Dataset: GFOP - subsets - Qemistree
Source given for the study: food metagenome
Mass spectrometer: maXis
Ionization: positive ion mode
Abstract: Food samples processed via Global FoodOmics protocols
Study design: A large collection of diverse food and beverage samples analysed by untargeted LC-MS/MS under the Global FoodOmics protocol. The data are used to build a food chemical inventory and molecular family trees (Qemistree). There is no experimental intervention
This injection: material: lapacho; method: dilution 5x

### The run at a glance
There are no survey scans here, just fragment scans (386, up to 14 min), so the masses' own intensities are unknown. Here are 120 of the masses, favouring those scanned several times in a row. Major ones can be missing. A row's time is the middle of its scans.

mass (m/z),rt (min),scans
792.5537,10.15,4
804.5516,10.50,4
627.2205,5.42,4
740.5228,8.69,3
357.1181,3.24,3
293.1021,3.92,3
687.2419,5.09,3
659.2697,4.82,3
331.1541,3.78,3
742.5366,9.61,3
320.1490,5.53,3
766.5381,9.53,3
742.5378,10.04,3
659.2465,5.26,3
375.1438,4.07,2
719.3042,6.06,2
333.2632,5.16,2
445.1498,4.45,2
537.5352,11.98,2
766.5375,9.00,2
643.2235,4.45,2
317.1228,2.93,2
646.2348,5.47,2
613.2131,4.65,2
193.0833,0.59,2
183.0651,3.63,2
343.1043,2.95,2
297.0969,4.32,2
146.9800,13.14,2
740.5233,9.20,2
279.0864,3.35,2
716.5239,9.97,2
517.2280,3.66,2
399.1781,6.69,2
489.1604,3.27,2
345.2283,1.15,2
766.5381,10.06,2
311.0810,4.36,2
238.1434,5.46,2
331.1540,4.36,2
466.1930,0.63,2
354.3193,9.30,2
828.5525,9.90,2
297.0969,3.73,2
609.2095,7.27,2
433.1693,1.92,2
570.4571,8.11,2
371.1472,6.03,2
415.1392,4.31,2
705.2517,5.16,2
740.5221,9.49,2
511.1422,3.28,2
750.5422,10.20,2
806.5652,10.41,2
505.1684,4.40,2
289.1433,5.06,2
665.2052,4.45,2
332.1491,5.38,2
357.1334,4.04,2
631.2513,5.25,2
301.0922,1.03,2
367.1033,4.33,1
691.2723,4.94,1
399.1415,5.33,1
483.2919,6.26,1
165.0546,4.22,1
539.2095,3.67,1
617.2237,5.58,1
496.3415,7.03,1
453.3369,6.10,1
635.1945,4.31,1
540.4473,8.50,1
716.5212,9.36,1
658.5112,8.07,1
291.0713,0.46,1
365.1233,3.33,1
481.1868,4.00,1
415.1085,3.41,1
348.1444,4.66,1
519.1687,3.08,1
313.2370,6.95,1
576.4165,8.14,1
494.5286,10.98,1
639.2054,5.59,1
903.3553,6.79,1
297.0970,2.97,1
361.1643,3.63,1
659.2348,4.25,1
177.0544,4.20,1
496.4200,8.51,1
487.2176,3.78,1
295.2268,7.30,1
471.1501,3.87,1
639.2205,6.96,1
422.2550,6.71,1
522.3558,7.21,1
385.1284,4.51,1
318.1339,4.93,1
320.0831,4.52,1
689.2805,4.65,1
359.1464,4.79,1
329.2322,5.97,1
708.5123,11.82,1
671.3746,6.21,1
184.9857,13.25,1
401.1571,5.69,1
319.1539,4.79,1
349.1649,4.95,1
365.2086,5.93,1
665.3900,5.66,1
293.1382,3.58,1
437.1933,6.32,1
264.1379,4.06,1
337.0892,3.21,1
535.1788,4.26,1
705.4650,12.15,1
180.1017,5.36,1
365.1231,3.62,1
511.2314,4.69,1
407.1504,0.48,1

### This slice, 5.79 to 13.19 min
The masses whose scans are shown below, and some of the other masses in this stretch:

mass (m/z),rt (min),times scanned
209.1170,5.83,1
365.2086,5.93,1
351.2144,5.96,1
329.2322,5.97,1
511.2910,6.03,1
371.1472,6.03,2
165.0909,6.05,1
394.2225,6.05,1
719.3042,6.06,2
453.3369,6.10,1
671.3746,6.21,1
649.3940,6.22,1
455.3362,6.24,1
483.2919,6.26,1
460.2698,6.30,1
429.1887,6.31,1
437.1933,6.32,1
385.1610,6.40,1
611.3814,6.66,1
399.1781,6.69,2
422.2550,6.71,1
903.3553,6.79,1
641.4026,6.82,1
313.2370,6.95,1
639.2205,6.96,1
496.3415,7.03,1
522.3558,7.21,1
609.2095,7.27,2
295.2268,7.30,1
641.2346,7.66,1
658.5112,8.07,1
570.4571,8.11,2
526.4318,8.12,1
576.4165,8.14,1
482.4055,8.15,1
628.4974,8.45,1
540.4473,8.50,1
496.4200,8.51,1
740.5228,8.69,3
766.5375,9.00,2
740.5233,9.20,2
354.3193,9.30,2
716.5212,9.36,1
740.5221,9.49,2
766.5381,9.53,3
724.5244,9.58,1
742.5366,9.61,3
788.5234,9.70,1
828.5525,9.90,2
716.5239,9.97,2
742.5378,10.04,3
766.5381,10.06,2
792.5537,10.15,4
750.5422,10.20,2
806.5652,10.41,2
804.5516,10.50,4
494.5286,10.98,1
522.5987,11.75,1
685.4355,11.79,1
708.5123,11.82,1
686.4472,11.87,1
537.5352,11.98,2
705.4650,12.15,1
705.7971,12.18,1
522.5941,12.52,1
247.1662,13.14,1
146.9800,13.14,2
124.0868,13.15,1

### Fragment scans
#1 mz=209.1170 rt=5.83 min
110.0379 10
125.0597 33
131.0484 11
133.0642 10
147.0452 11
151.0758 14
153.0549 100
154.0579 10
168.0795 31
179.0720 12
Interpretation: Composition C12H17O3+; not identified further. Confidence 1.00.
Fragment ions: 125.0597 C7H9O2+ loss of C5H8O; 131.0484 C9H7O+; 133.0642 C9H9O+ loss of C3H8O2; 151.0758 C9H11O2+ loss of C3H6O; 153.0549 C8H9O3+ loss of C4H8

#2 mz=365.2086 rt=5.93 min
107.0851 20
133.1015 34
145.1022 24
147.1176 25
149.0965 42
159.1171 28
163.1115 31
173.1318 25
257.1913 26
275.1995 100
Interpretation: Low-mass fragments fit 173.1318 C13H17+, 159.1171 C12H15+, 149.0965 C10H13O+, 133.1015 C10H13+, 107.0851 C8H11+. No confident formula. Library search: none.

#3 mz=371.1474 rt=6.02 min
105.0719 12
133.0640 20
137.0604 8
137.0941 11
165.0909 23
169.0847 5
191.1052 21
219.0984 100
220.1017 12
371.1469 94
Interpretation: Best ion formula, uncertain: C19H24NaO6+. Confidence 0.60.
Fragment ions: 133.0640 C9H9O+; 137.0604 C8H9O2+; 137.0941 C7H14NaO+; 165.0909 C10H13O2+; 219.0984 C11H16NaO3+; 371.1469 C19H24NaO6+ precursor

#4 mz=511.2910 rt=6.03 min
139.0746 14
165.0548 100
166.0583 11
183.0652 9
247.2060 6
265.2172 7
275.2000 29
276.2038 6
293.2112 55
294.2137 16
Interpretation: Candidate ion formulas, none certain: C28H39N4O5+ 0.13. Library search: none.

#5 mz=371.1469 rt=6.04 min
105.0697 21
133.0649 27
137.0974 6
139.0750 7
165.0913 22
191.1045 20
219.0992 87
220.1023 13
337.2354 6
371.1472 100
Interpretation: Best ion formula, uncertain: C19H24NaO6+. Confidence 0.60.
Fragment ions: 105.0697 C8H9+; 133.0649 C9H9O+; 139.0750 C8H11O2+; 165.0913 C10H13O2+; 191.1045 C10H16NaO2+; 219.0992 C11H16NaO3+; 371.1472 C19H24NaO6+ precursor

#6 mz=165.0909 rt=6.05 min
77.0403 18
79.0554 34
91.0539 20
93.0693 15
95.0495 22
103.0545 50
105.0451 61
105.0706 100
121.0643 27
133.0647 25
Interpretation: Likely formula C10H12O2 ([M+H]+, ion C10H13O2+). Confidence 0.86.
Fragment ions: 91.0539 C7H7+ loss of C3H6O2; 93.0693 C7H9+ loss of C3H4O2; 95.0495 C6H7O+ loss of C4H6O; 103.0545 C8H7+ loss of C2H6O2; 105.0706 C8H9+ loss of C2H4O2; 121.0643 C8H9O+ loss of C2H4O; 133.0647 C9H9O+ loss of CH4O

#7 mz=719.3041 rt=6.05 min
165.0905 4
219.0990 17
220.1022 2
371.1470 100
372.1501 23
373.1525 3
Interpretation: Best ion formula, uncertain: C38H48NaO12+. Confidence 0.84.
Fragment ions: 165.0905 C10H13O2+; 219.0990 C11H16NaO3+; 371.1470 C19H24NaO6+

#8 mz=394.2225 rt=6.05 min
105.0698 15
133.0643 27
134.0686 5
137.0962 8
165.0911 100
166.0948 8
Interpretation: Likely formula C21H28O6 ([M+NH4]+, ion C21H32NO6+). Confidence 0.85.
Fragment ions: 105.0698 C8H9+; 133.0643 C9H9O+; 137.0962 C9H13O+; 165.0911 C10H13O2+

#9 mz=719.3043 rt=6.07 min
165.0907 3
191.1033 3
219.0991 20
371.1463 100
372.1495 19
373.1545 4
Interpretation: Best ion formula, uncertain: C38H48NaO12+. Confidence 0.84.
Fragment ions: 219.0991 C11H16NaO3+; 371.1463 C19H24NaO6+

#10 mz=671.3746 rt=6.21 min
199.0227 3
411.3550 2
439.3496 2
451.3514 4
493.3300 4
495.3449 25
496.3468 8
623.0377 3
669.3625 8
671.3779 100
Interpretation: [M+Na]+ of C36H56O10; probably CC1(C)CCC2(C(=O)O)CCC3(C)C(=CCC4C5(C)CCC(OC6OC(C(=O)O)C(O)C(O)C6O)C(C)(CO)C5CCC43C)C2C1 or a near isomer. Confidence 0.75.
Fragment ions: 199.0227 C8H7O6+; 495.3449 C30H48NaO4+; 671.3779 C36H56NaO10+ precursor

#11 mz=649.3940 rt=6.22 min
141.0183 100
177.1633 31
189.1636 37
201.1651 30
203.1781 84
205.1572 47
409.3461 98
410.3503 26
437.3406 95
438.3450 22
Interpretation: Comes out with scan 10, and the two masses fit one molecule, C36H56O10, as [M+Na]+ there and [M+H]+ here. [M+H]+ of C36H56O10; probably CC1(C)CCC2(C(=O)O)CCC3(C)C(=CCC4C5(C)CCC(OC6OC(C(=O)O)C(O)C(O)C6O)C(C)(CO)C5CCC43C)C2C1 or a near isomer. Confidence 0.89. Likely class: Prenol lipids.
Structure candidates for C36H56O10 [M+H]+, most likely first: CC1(C)CCC2(C(=O)O)CCC3(C)C(=CCC4C5(C)CCC(OC6OC(C(=O)O)C(O)C(O)C6O)C(C)(CO)C5CCC43C)C2C1 (0.35); not listed (0.65)
Fragment ions: 141.0183 C6H5O4+; 177.1633 C13H21+; 189.1636 C14H21+; 409.3461 C29H45O+; 437.3406 C30H45O2+

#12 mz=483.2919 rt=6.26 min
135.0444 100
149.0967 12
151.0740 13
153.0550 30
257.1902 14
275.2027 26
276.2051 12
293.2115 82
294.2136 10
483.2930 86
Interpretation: Likely formula C24H44O8 ([M+Na]+, ion C24H44NaO8+). A better scan would help confirm this. Confidence 0.73.
Fragment ions: 135.0444 C8H7O2+; 149.0967 C10H13O+; 153.0550 C8H9O3+; 257.1902 C18H25O+; 293.2115 C18H29O3+; 483.2930 C24H44NaO8+ precursor

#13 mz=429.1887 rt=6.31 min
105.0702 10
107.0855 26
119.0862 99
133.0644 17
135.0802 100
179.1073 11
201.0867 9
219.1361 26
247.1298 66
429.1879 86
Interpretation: Best ion formula, uncertain: C22H30NaO7+. Confidence 0.55.
Fragment ions: 105.0702 C8H9+; 107.0855 C8H11+; 119.0862 C9H11+; 133.0644 C9H9O+; 135.0802 C9H11O+; 179.1073 C11H15O2+; 219.1361 C12H20NaO2+; 247.1298 C13H20NaO3+; 429.1879 C22H30NaO7+ precursor

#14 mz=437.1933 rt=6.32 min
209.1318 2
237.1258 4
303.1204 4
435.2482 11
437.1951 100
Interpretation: Best ion formula, uncertain: C24H30NaO6+.

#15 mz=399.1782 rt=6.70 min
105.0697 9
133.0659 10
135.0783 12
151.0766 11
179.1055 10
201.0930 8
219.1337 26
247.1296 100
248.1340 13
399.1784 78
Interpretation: Likely formula C21H28O6 ([M+Na]+, ion C21H28NaO6+). Confidence 0.71.
Fragment ions: 105.0697 C8H9+; 135.0783 C7H12NaO+; 247.1296 C13H20NaO3+; 399.1784 C21H28NaO6+ precursor

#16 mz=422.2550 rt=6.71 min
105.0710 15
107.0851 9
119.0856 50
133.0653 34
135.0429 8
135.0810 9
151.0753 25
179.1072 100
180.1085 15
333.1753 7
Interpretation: Low-mass fragments fit 135.0810 C9H11O+, 119.0856 C9H11+, 107.0851 C8H11+. No confident formula. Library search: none.

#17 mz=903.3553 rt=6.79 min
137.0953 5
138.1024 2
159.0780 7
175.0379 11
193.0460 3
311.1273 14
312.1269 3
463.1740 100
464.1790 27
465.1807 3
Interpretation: Best ion formula, uncertain: C50H56NaO14+. Confidence 0.65.
Fragment ions: 137.0953 C9H13O+; 159.0780 C9H12NaO+; 311.1273 C19H19O4+

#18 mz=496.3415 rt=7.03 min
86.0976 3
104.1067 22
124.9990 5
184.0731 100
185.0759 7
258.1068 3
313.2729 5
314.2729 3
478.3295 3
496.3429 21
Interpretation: Fragments are those of a lysophosphatidylcholine. Mass fits LPC 16:0, C24H50NO7P, as [M+H]+. Branching and the place of the chain on the backbone are not determined.
Fragment ions: 104.1067 C5H14NO+; 124.9990 C2H6O4P+; 184.0731 C5H15NO4P+; 313.2729 C19H37O3+; 496.3429 C24H51NO7P+ precursor

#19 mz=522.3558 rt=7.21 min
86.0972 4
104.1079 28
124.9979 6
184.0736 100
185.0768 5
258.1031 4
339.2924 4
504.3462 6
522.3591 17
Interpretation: [M+H]+ of LPC 18:1, C26H52NO7P (rule-based lipid annotation).
Fragment ions: 104.1079 C5H14NO+; 184.0736 C5H15NO4P+; 504.3462 C26H51NO6P+ loss of H2O; 522.3591 C26H53NO7P+ precursor

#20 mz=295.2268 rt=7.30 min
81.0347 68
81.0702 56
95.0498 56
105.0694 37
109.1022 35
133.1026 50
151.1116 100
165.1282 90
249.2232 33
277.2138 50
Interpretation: Composition C18H31O3+; not identified further. A better scan would help confirm this. Confidence 0.98.
Fragment ions: 81.0702 C6H9+; 95.0498 C6H7O+; 105.0694 C8H9+; 151.1116 C10H15O+; 165.1282 C11H17O+

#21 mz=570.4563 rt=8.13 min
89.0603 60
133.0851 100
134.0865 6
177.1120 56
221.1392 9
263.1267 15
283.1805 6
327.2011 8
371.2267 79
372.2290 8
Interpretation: Likely formula C29H60O9 ([M+NH4]+, ion C29H64NO9+). Confidence 0.94.
Structure candidates for C29H60O9 [M+NH4]+, most likely first: CCCCCCCCCCCC(C)OCCOCCOCCOCCOCCOCCOCCOCCO (0.26); CCCCCCCCCCCCCOCCOCCOCCOCCOCCOCCOCCOCCO (0.14); CCCCCCCCCCC(CC)OCCOCCOCCOCCOCCOCCOCCOCCO (in silico) (0.04); CCCCCCC(CCCCCC)OCCOCCOCCOCCOCCOCCOCCOCCO (in silico) (0.03); not listed (0.53)
Fragment ions: 89.0603 C4H9O2+; 133.0851 C6H13O3+; 177.1120 C8H17O4+; 221.1392 C10H21O5+; 327.2011 C14H31O8+; 371.2267 C16H35O9+

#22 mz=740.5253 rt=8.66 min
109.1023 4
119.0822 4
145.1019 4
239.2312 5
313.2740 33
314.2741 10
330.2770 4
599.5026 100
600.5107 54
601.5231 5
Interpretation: PE 36:4, C41H74NO8P, [M+H]+; phosphatidylethanolamine by its class-specific fragments.
Fragment ions: 145.1019 C11H13+; 313.2740 C19H37O3+; 599.5026 C39H67O4+; 600.5107 C35H71NO4P+

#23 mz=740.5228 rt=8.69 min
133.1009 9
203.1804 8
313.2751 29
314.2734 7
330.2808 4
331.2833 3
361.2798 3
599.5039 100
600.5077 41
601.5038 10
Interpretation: phosphatidylethanolamine; PE 36:4; C41H74NO8P; [M+H]+.
Fragment ions: 133.1009 C10H13+; 313.2751 C22H35N+•; 599.5039 C39H67O4+

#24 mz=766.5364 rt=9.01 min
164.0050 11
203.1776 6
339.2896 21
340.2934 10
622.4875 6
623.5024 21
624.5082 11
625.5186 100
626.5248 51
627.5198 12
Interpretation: Level 3: PE 38:5 | C43H76NO8P | [M+H]+. Sum composition; the individual chains are not resolved.
Fragment ions: 339.2896 C21H39O3+; 625.5186 C41H69O4+; 626.5248 C37H73NO4P+

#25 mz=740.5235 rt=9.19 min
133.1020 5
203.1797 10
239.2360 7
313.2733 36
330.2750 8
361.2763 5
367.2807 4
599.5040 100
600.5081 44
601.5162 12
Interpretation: PE 36:4, C41H74NO8P, [M+H]+; phosphatidylethanolamine by its class-specific fragments. Only the total of carbons and double bonds is known.
Fragment ions: 133.1020 C10H13+; 203.1797 C15H23+; 239.2360 C16H31O+; 313.2733 C19H37O3+; 599.5040 C39H67O4+; 601.5162 C39H69O4+

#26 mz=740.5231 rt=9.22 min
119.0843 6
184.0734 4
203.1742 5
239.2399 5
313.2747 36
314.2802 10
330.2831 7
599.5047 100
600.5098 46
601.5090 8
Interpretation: Lipid: PE 36:4 (C41H74NO8P, [M+H]+). Sum composition; the individual chains are not resolved.
Fragment ions: 313.2747 C19H37O3+; 599.5047 C39H67O4+

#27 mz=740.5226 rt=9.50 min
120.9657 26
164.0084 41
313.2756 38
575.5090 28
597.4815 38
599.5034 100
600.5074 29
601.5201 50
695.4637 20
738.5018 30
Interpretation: [M+H]+ of PE 36:4, C41H74NO8P (rule-based lipid annotation). Sum composition; the individual chains are not resolved.
Fragment ions: 313.2756 C22H35N+•; 599.5034 C39H67O4+; 601.5201 C39H69O4+; 695.4637 C39H68O8P+ loss of C2H7N

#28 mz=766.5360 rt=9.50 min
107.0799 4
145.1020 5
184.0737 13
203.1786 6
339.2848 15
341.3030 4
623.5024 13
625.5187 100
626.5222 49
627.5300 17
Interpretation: Composition C43H77NO8P+; not identified further. Confidence 0.99.
Fragment ions: 145.1020 C11H13+; 184.0737 C5H15NO4P+; 203.1786 C15H23+; 625.5187 C41H69O4+

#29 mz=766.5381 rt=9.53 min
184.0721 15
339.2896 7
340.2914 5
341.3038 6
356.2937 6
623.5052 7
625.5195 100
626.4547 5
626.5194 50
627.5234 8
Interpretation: Composition C43H77NO8P+; not identified further. Confidence 0.99. Likely class: Glycerophospholipids.
Fragment ions: 339.2896 C21H39O3+; 341.3038 C21H41O3+; 356.2937 C24H38NO+; 623.5052 C41H67O4+; 625.5195 C41H69O4+; 626.4547 C35H65NO6P+

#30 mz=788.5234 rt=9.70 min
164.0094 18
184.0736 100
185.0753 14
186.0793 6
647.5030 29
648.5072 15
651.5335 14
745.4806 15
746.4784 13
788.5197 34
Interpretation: Best ion formula, uncertain: C43H76NNaO8P+. Confidence 0.59.
Fragment ions: 648.5072 C37H72NNaO4P+; 651.5335 C41H72NaO4+; 745.4806 C41H71NaO8P+ loss of C2H5N; 788.5197 C43H76NNaO8P+ precursor

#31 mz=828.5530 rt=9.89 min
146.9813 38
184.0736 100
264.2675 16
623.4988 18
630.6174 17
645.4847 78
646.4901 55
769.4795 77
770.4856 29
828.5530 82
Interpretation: Best ion formula, uncertain: C46H80NNaO8P+. Confidence 0.89.
Fragment ions: 146.9813 C2H5NaO4P+; 264.2675 C18H34N+; 769.4795 C43H71NaO8P+ loss of C3H9N; 828.5530 C46H80NNaO8P+ precursor

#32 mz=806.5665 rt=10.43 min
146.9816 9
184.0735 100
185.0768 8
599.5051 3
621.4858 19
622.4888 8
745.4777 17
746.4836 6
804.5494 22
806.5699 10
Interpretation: Best ion formula, uncertain: C44H82NNaO8P+. A better scan would help confirm this. Confidence 0.67.
Fragment ions: 146.9816 C2H5NaO4P+; 806.5699 C44H82NNaO8P+ precursor

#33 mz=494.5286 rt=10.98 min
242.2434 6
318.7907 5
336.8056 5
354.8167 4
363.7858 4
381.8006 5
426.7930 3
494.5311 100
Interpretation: Reads as inorganic or metal-containing ion. Confidence 0.80.

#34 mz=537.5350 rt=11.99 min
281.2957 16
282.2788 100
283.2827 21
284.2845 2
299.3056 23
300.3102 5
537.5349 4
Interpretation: Tentatively N-[2-(hexadecanoylamino)ethyl]hexadecanamide, CCCCCCCCCCCCCCCC(=O)NCCNC(=O)CCCCCCCCCCCCCCC or a related isomer (C34H68N2O2, [M+H]+). Confidence 0.68. Likely class: Fatty Acyls.
Fragment ions: 281.2957 C18H37N2+; 282.2788 C18H36NO+; 299.3056 C18H39N2O+; 537.5349 C34H69N2O2+ precursor

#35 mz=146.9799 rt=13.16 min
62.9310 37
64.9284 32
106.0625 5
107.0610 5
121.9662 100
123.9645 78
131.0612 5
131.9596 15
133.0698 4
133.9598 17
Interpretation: Reads as inorganic or metal-containing ion. Confidence 0.80.

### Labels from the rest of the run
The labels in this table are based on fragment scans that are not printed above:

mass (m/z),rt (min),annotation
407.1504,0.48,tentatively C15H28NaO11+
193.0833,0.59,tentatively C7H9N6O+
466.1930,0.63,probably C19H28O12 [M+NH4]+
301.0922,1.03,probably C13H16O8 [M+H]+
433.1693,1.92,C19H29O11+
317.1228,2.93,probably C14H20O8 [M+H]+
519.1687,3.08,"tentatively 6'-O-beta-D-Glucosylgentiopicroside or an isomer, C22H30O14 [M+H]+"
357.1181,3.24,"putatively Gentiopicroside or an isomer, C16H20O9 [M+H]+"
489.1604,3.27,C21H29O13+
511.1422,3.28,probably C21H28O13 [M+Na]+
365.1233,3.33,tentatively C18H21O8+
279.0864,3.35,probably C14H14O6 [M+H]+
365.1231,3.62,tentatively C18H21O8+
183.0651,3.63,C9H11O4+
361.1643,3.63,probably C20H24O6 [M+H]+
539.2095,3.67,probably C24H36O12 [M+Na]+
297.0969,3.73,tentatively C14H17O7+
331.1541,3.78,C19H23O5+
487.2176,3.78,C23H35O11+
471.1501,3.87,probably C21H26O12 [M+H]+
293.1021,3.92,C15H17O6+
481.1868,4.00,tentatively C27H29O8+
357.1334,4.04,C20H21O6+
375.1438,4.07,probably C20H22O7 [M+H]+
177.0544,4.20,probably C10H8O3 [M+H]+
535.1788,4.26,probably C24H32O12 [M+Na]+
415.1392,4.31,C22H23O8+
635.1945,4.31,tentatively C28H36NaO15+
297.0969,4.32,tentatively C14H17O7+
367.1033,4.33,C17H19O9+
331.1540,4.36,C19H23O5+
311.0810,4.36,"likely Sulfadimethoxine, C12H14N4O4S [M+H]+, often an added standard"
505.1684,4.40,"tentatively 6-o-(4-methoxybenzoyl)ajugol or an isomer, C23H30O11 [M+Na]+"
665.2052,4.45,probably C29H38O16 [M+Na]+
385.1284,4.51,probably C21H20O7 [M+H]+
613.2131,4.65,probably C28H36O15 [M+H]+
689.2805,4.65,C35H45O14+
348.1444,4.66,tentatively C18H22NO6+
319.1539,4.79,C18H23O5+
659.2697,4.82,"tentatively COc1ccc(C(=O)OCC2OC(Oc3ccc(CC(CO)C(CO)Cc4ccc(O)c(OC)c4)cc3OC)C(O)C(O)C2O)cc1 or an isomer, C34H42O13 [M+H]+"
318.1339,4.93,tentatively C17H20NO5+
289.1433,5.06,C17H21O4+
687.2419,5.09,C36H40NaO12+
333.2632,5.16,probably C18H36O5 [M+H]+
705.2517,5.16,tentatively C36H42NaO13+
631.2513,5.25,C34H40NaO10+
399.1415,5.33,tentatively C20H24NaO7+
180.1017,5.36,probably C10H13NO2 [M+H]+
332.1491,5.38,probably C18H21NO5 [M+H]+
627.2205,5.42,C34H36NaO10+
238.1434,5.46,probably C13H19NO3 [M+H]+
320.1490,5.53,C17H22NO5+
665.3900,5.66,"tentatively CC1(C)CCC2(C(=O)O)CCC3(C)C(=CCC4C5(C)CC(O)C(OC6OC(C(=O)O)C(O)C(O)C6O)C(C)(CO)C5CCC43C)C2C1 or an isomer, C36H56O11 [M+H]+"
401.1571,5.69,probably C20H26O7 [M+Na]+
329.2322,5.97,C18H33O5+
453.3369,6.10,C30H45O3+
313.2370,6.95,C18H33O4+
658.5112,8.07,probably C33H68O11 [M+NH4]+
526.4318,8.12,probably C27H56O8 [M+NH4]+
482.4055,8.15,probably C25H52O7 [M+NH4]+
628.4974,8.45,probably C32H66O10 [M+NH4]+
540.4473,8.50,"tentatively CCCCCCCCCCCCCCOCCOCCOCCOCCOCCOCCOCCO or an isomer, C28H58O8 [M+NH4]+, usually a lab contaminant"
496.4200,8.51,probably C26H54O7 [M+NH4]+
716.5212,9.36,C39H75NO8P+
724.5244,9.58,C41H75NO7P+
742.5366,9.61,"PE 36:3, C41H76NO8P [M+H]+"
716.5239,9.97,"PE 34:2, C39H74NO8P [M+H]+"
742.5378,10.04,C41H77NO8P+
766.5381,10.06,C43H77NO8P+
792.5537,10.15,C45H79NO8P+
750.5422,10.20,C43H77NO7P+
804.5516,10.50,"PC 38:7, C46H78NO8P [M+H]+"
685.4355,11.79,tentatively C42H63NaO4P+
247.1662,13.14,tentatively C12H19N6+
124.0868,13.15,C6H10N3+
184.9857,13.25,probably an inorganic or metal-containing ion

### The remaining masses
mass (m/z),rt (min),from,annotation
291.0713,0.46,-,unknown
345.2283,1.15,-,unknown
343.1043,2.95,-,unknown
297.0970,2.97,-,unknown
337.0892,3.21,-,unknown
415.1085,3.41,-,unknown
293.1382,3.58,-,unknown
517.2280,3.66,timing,probably [M+H]+ of the molecule that gives 539.2095 (C24H36O12)
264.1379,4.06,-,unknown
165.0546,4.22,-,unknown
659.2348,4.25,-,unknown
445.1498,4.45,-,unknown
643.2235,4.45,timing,probably [M+H]+ of the molecule that gives 665.2052 (C29H38O16)
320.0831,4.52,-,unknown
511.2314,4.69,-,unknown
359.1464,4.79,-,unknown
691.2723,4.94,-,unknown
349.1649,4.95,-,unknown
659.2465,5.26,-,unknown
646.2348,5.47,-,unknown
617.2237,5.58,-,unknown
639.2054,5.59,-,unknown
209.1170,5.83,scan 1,C12H17O3+
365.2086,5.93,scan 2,unknown
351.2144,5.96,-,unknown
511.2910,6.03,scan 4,unknown
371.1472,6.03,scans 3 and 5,tentatively C19H24NaO6+
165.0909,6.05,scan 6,probably C10H12O2 [M+H]+
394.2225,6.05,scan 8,probably C21H28O6 [M+NH4]+
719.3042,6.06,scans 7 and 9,tentatively C38H48NaO12+
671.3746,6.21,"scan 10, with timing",probably [M+Na]+ of the molecule that gives 649.3940 (C36H56O10)
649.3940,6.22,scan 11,"likely CC1(C)CCC2(C(=O)O)CCC3(C)C(=CCC4C5(C)CCC(OC6OC(C(=O)O)C(O)C(O)C6O)C(C)(CO)C5CCC43C)C2C1 or an isomer, C36H56O10 [M+H]+"
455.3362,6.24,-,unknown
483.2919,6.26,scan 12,probably C24H44O8 [M+Na]+
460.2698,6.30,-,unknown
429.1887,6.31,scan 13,tentatively C22H30NaO7+
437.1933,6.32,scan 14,tentatively C24H30NaO6+
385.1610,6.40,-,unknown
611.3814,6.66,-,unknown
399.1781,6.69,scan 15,probably C21H28O6 [M+Na]+
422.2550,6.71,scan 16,unknown
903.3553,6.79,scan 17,tentatively C50H56NaO14+
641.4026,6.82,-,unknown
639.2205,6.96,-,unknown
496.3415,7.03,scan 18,"LPC 16:0, C24H50NO7P [M+H]+"
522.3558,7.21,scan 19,"LPC 18:1, C26H52NO7P [M+H]+"
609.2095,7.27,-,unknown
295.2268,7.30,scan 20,probably C18H31O3+
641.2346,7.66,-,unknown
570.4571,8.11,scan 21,probably C29H60O9 [M+NH4]+
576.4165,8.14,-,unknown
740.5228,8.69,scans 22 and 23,"PE 36:4, C41H74NO8P [M+H]+"
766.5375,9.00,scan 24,"PE 38:5, C43H76NO8P [M+H]+"
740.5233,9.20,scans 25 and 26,"PE 36:4, C41H74NO8P [M+H]+"
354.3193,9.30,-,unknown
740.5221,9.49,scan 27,"PE 36:4, C41H74NO8P [M+H]+"
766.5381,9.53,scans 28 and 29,C43H77NO8P+
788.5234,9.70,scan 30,tentatively C43H76NNaO8P+
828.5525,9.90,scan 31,tentatively C46H80NNaO8P+
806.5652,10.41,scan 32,tentatively C44H82NNaO8P+
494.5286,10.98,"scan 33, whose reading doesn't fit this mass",unknown
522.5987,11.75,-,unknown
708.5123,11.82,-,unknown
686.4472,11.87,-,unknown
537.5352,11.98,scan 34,"tentatively N-[2-(hexadecanoylamino)ethyl]hexadecanamide or an isomer, C34H68N2O2 [M+H]+, usually a lab contaminant"
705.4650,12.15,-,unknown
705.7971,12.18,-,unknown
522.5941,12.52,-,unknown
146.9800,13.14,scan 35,probably an inorganic or metal-containing ion

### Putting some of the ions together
- At 3.67 min, 2 masses probably come from one molecule, C24H36O12: 539.2095 [M+Na]+ and 517.2280 [M+H]+.
- At 4.45 min, 2 masses probably come from one molecule, C29H38O16: 665.2052 [M+Na]+ and 643.2235 [M+H]+.
- At 6.22 min, 2 masses probably come from one molecule, likely CC1(C)CCC2(C(=O)O)CCC3(C)C(=CCC4C5(C)CCC(OC6OC(C(=O)O)C(O)C(O)C6O)C(C)(CO)C5CCC43C)C2C1 or an isomer (C36H56O10): 649.3940 [M+H]+ and 671.3746 [M+Na]+.